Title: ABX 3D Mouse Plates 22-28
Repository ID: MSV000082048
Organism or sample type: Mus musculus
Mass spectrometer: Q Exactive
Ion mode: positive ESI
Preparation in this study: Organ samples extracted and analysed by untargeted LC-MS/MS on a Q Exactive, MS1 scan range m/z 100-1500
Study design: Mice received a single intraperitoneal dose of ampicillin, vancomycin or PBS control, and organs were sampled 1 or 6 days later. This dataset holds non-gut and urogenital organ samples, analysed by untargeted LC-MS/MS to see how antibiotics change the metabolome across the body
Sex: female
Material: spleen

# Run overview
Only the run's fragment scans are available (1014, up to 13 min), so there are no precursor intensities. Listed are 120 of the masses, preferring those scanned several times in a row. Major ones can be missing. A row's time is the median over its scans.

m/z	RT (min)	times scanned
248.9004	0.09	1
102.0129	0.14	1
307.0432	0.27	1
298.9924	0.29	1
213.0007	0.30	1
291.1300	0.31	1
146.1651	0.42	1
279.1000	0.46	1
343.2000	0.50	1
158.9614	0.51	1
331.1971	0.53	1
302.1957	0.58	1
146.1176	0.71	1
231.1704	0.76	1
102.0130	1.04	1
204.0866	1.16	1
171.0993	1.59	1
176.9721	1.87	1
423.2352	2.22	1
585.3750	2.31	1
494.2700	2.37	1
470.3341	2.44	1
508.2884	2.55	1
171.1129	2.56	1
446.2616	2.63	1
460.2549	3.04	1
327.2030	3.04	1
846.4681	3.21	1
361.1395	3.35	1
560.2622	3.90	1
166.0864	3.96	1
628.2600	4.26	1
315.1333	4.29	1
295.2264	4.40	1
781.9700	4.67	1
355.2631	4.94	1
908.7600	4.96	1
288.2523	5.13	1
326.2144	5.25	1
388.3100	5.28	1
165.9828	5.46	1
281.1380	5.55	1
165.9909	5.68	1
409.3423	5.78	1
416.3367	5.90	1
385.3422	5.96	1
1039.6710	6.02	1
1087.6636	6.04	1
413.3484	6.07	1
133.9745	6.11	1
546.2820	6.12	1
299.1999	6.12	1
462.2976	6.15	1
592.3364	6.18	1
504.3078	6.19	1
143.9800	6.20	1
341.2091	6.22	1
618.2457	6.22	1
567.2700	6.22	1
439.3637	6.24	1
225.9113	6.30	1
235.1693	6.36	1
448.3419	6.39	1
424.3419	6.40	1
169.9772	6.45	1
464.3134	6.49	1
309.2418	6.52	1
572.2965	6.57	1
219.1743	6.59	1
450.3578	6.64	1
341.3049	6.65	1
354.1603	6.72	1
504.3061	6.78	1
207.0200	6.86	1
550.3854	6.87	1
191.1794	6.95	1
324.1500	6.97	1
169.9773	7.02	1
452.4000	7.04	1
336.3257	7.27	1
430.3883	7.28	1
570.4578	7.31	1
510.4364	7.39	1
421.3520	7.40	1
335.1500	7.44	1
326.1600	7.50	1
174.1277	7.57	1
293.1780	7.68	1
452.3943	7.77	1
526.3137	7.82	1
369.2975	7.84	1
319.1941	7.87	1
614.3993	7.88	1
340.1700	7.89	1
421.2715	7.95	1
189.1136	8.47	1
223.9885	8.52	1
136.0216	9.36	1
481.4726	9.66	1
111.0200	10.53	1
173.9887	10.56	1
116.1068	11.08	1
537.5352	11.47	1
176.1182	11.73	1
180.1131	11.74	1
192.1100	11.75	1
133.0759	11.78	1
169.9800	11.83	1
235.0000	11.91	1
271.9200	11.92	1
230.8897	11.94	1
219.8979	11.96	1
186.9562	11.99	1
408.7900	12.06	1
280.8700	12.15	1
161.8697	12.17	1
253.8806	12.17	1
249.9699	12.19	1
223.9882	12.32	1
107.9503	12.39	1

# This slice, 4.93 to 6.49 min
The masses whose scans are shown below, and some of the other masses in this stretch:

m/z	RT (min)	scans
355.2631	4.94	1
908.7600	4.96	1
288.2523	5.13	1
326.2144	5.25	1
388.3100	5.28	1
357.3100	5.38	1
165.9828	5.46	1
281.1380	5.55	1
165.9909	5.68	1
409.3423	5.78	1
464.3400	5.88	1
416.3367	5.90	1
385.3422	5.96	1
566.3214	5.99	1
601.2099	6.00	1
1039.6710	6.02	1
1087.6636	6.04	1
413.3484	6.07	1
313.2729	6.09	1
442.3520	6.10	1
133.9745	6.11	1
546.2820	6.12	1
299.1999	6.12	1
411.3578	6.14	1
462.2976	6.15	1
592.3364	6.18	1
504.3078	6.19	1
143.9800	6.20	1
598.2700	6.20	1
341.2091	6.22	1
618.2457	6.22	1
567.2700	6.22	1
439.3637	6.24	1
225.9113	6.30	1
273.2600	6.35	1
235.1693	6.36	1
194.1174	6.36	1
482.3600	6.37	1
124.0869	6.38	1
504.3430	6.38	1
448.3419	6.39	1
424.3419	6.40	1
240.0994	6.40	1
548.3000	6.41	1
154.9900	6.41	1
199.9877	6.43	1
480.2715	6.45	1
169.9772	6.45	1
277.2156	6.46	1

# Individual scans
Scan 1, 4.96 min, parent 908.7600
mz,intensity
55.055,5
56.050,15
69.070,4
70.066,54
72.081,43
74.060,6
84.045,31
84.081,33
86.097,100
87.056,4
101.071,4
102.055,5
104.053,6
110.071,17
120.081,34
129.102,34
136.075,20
Low-mass fragments fit 136.075 C8H10NO+, 129.102 C6H13N2O+, 120.081 C8H10N+, 110.071 C5H8N3+, 102.055 C4H8NO2+, 86.097 C5H12N+, 84.081 C5H10N+, 84.045 C4H6NO+, 74.060 C3H8NO+, 72.081 C4H10N+, 70.066 C4H8N+, 56.050 C3H6N+. Commonly read as 136.075 (tyrosine immonium), 120.081 (phenylalanine immonium), 110.071 (histidine immonium), though other structures fit.

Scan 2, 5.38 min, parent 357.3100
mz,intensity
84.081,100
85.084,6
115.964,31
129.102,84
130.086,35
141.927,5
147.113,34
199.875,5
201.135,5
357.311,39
Ion C20H41N2O3+, likely [M+H]+ of C20H40N2O3; structure open. Confidence 0.95. Class: Carboxylic acids and derivatives.
Assigned peaks: 357.311 C20H41N2O3+ precursor | 147.113 C6H15N2O2+ | 130.086 C6H12NO2+ | 129.102 C6H13N2O+ | 84.081 C5H10N+
Candidates for C20H40N2O3 [M+H]+, with the chance of each: N6-myristoyl lysine, CCCCCCCCCCCCCC(=O)NCCCCC(N)C(=O)O 13% | Lys-C14:0, CCCCCCCCCCCCCC(=O)NC(CCCCN)C(=O)O 13% | none of these 74%

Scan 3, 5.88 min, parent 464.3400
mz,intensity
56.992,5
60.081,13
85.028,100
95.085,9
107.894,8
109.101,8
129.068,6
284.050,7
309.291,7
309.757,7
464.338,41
Ion formula probably C24H50NO5S+. Confidence 0.72.
Assigned peaks: 464.338 C24H50NO5S+ precursor | 109.101 C8H13+ | 95.085 C7H11+ | 85.028 C4H5O2+ | 60.081 C3H10N+

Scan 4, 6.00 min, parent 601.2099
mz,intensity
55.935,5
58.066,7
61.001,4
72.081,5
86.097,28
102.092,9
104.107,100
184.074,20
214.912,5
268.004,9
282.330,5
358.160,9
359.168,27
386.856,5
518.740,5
Low-mass fragments fit 104.107 C5H14NO+, 102.092 C5H12NO+, 86.097 C5H12N+, 72.081 C4H10N+, 58.066 C3H8N+. Commonly read as 104.107 (choline), though other structures fit.

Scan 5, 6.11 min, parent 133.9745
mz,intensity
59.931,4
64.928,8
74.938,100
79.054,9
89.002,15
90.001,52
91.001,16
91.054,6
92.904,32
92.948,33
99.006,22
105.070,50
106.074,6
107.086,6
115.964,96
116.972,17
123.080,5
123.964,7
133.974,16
Neutral losses: H2O to 115.964.

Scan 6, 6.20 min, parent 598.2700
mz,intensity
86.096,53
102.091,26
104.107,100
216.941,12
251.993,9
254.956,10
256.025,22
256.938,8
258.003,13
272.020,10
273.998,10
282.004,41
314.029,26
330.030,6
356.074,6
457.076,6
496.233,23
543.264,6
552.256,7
Tentative formulas, best first: C29H46NO8P2+ 0.11. Low-mass fragments fit 104.107 C5H14NO+, 102.091 C5H12NO+, 86.096 C5H12N+. Commonly read as 104.107 (choline), 86.096 (leucine or isoleucine immonium), though other structures fit.

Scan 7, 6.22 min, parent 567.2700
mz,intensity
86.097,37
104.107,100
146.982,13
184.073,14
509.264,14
Tentative formulas, best first: C31H39N2O8+ 0.49. Low-mass fragments fit 104.107 C5H14NO+, 86.097 C5H12N+. Commonly read as 104.107 (choline), though other structures fit.

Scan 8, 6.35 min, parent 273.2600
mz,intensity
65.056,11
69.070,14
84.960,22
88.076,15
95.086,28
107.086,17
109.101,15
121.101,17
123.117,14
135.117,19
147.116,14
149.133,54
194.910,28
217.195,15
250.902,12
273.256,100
Low-mass fragments fit 149.133 C11H17+, 135.117 C10H15+, 107.086 C8H11+, 69.070 C5H9+.

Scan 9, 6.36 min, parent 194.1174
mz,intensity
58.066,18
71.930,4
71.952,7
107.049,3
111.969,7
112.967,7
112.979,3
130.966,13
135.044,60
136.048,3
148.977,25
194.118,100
[M]+ of C11H16NO2; best candidate, uncertain: (4-carboxyphenyl)methyl-trimethylazanium, C[N+](C)(C)Cc1ccc(C(=O)O)cc1. Confidence 0.53.
Assigned peaks: 194.118 C11H16NO2+ precursor | 135.044 C8H7O2+ | 107.049 C7H7O+ | 58.066 C3H8N+
Candidates for C11H16NO2 [M]+, with the chance of each: (4-carboxyphenyl)methyl-trimethylazanium, C[N+](C)(C)Cc1ccc(C(=O)O)cc1 53% | none of these 47%

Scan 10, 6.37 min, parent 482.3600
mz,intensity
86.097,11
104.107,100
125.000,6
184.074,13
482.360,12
[M+H]+ of LPC O-16:0, C24H52NO6P; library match, given at the level the spectrum supports.
Assigned peaks: 482.360 C24H53NO6P+ precursor | 184.074 C5H15NO4P+ | 125.000 C2H6O4P+ | 104.107 C5H14NO+ | 86.097 C5H12N+

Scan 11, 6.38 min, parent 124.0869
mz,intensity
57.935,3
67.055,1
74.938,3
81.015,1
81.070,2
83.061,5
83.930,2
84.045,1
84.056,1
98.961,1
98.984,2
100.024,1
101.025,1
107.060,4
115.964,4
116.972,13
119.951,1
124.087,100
Reads as inorganic or metal-containing ion. Confidence 0.80.

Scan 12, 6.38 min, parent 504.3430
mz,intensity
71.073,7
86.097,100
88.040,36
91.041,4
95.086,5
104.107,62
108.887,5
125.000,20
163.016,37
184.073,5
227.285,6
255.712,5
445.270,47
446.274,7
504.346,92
Comes out with scan 10, and together they fit one molecule, C24H52NO6P, as [M+H]+ there and [M+Na]+ here. Probably LPC O-16:0, C24H52NO6P, as [M+Na]+. Another ion of the same compound would help confirm this. Confidence 0.78.
Assigned peaks: 504.346 C24H52NNaO6P+ precursor | 445.270 C21H43NaO6P+ | 104.107 C5H14NO+ | 95.086 C7H11+ | 88.040 C3H6NO2+ | 86.097 C5H12N+

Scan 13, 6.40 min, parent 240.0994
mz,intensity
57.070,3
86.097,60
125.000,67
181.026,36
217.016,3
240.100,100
Tentatively C[N+](C)(C)CCOP(=O)(O)OCCC=O or a related isomer (C8H19NO5P, [M]+). Confidence 0.50.
Assigned peaks: 240.100 C8H19NO5P+ precursor | 181.026 C5H10O5P+ | 125.000 C2H6O4P+ | 86.097 C5H12N+ | 57.070 C4H9+

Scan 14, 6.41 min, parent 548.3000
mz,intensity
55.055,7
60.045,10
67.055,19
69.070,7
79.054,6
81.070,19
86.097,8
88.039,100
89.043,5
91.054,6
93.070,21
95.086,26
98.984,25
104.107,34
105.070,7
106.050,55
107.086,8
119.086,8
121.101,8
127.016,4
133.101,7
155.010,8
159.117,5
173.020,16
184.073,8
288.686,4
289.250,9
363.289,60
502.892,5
Tentatively the lipid LPS 20:3 (C26H46NO9P, [M+H]+). Confidence 0.51.
Assigned peaks: 363.289 C23H39O3+ | 184.073 C5H15NO4P+ | 173.020 C3H10O6P+ | 159.117 C12H15+ | 155.010 C3H8O5P+ | 133.101 C10H13+ | 127.016 C2H8O4P+ | 121.101 C9H13+ | 119.086 C9H11+ | 107.086 C8H11+ | 106.050 C3H8NO3+ | 105.070 C8H9+ | 104.107 C5H14NO+ | 98.984 H4O4P+ | 95.086 C7H11+ | 93.070 C7H9+ | 91.054 C7H7+ | 88.039 C3H6NO2+ | 86.097 C5H12N+ | 81.070 C6H9+ | 79.054 C6H7+ | 69.070 C5H9+ | 67.055 C5H7+ | 60.045 C2H6NO+ | 55.055 C4H7+

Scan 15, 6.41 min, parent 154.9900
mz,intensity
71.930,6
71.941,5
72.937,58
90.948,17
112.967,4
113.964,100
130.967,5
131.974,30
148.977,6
Reads as inorganic or metal-containing ion. Confidence 0.80.

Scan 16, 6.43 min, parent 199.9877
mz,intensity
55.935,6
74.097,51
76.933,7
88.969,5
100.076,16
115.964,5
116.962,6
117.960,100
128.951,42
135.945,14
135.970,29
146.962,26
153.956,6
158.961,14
Reads as inorganic or metal-containing ion. Confidence 0.80.

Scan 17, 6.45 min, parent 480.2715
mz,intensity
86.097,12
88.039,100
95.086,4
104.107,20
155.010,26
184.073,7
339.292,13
Ion formula probably C22H43NO8P+. Another ion of the same compound would help confirm this. Confidence 0.60.
Assigned peaks: 184.073 C5H15NO4P+ | 155.010 C3H8O5P+ | 104.107 C5H14NO+ | 95.086 C7H11+ | 88.039 C3H6NO2+ | 86.097 C5H12N+

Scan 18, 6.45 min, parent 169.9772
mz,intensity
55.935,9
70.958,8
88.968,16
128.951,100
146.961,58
Reads as inorganic or metal-containing ion. Confidence 0.80.

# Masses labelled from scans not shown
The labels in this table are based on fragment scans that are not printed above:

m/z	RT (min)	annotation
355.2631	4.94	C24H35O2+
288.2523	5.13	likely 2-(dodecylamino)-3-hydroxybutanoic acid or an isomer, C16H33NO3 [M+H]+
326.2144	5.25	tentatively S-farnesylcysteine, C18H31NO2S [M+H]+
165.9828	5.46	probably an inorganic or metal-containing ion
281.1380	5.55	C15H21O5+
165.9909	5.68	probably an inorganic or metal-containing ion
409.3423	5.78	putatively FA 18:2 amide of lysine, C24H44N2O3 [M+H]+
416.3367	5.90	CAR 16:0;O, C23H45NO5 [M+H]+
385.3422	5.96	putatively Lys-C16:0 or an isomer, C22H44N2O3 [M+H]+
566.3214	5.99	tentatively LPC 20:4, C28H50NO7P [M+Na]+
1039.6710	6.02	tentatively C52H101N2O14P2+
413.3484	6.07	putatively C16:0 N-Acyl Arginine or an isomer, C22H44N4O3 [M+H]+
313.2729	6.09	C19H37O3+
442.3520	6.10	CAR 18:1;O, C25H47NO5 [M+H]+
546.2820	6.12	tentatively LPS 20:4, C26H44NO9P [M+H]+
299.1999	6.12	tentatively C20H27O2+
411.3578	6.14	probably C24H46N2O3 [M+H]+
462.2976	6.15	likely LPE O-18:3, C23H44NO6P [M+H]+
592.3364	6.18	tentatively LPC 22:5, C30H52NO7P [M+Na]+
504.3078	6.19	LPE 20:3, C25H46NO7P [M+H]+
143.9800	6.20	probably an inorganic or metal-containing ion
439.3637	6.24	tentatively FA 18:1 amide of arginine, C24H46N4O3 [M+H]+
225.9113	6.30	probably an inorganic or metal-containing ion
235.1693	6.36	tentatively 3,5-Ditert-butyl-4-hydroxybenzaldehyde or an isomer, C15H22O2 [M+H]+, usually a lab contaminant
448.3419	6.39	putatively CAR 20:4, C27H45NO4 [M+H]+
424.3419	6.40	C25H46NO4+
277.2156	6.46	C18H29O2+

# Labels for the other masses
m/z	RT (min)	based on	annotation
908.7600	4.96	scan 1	not assigned
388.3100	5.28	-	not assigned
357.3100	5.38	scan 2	probably C20H40N2O3 [M+H]+
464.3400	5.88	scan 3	tentatively C24H50NO5S+
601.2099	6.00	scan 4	not assigned
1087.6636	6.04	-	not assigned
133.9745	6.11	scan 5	not assigned
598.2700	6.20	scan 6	not assigned
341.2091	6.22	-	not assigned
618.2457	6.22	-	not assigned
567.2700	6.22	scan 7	not assigned
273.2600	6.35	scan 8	not assigned
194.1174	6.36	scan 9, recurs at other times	tentatively (4-carboxyphenyl)methyl-trimethylazanium, C11H16NO2 [M]+, usually a lab contaminant (perhaps background, or a peak's tail)
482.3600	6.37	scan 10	putatively LPC O-16:0, C24H52NO6P [M+H]+
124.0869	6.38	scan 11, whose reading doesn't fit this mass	not assigned
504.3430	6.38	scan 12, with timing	probably [M+Na]+ of the molecule that gives 482.3600 (putatively LPC O-16:0)
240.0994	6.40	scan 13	tentatively C[N+](C)(C)CCOP(=O)(O)OCCC=O or an isomer, C8H19NO5P [M]+
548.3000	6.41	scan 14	tentatively LPS 20:3, C26H46NO9P [M+H]+
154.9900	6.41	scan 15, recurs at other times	probably an inorganic or metal-containing ion (perhaps background, or a peak's tail)
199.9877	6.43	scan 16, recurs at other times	probably an inorganic or metal-containing ion (perhaps background, or a peak's tail)
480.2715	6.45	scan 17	tentatively C22H43NO8P+
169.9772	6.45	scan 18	probably an inorganic or metal-containing ion

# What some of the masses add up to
- At 6.37 min, 2 masses probably come from one molecule, putatively LPC O-16:0 (C24H52NO6P): 482.3600 [M+H]+ and 504.3430 [M+Na]+.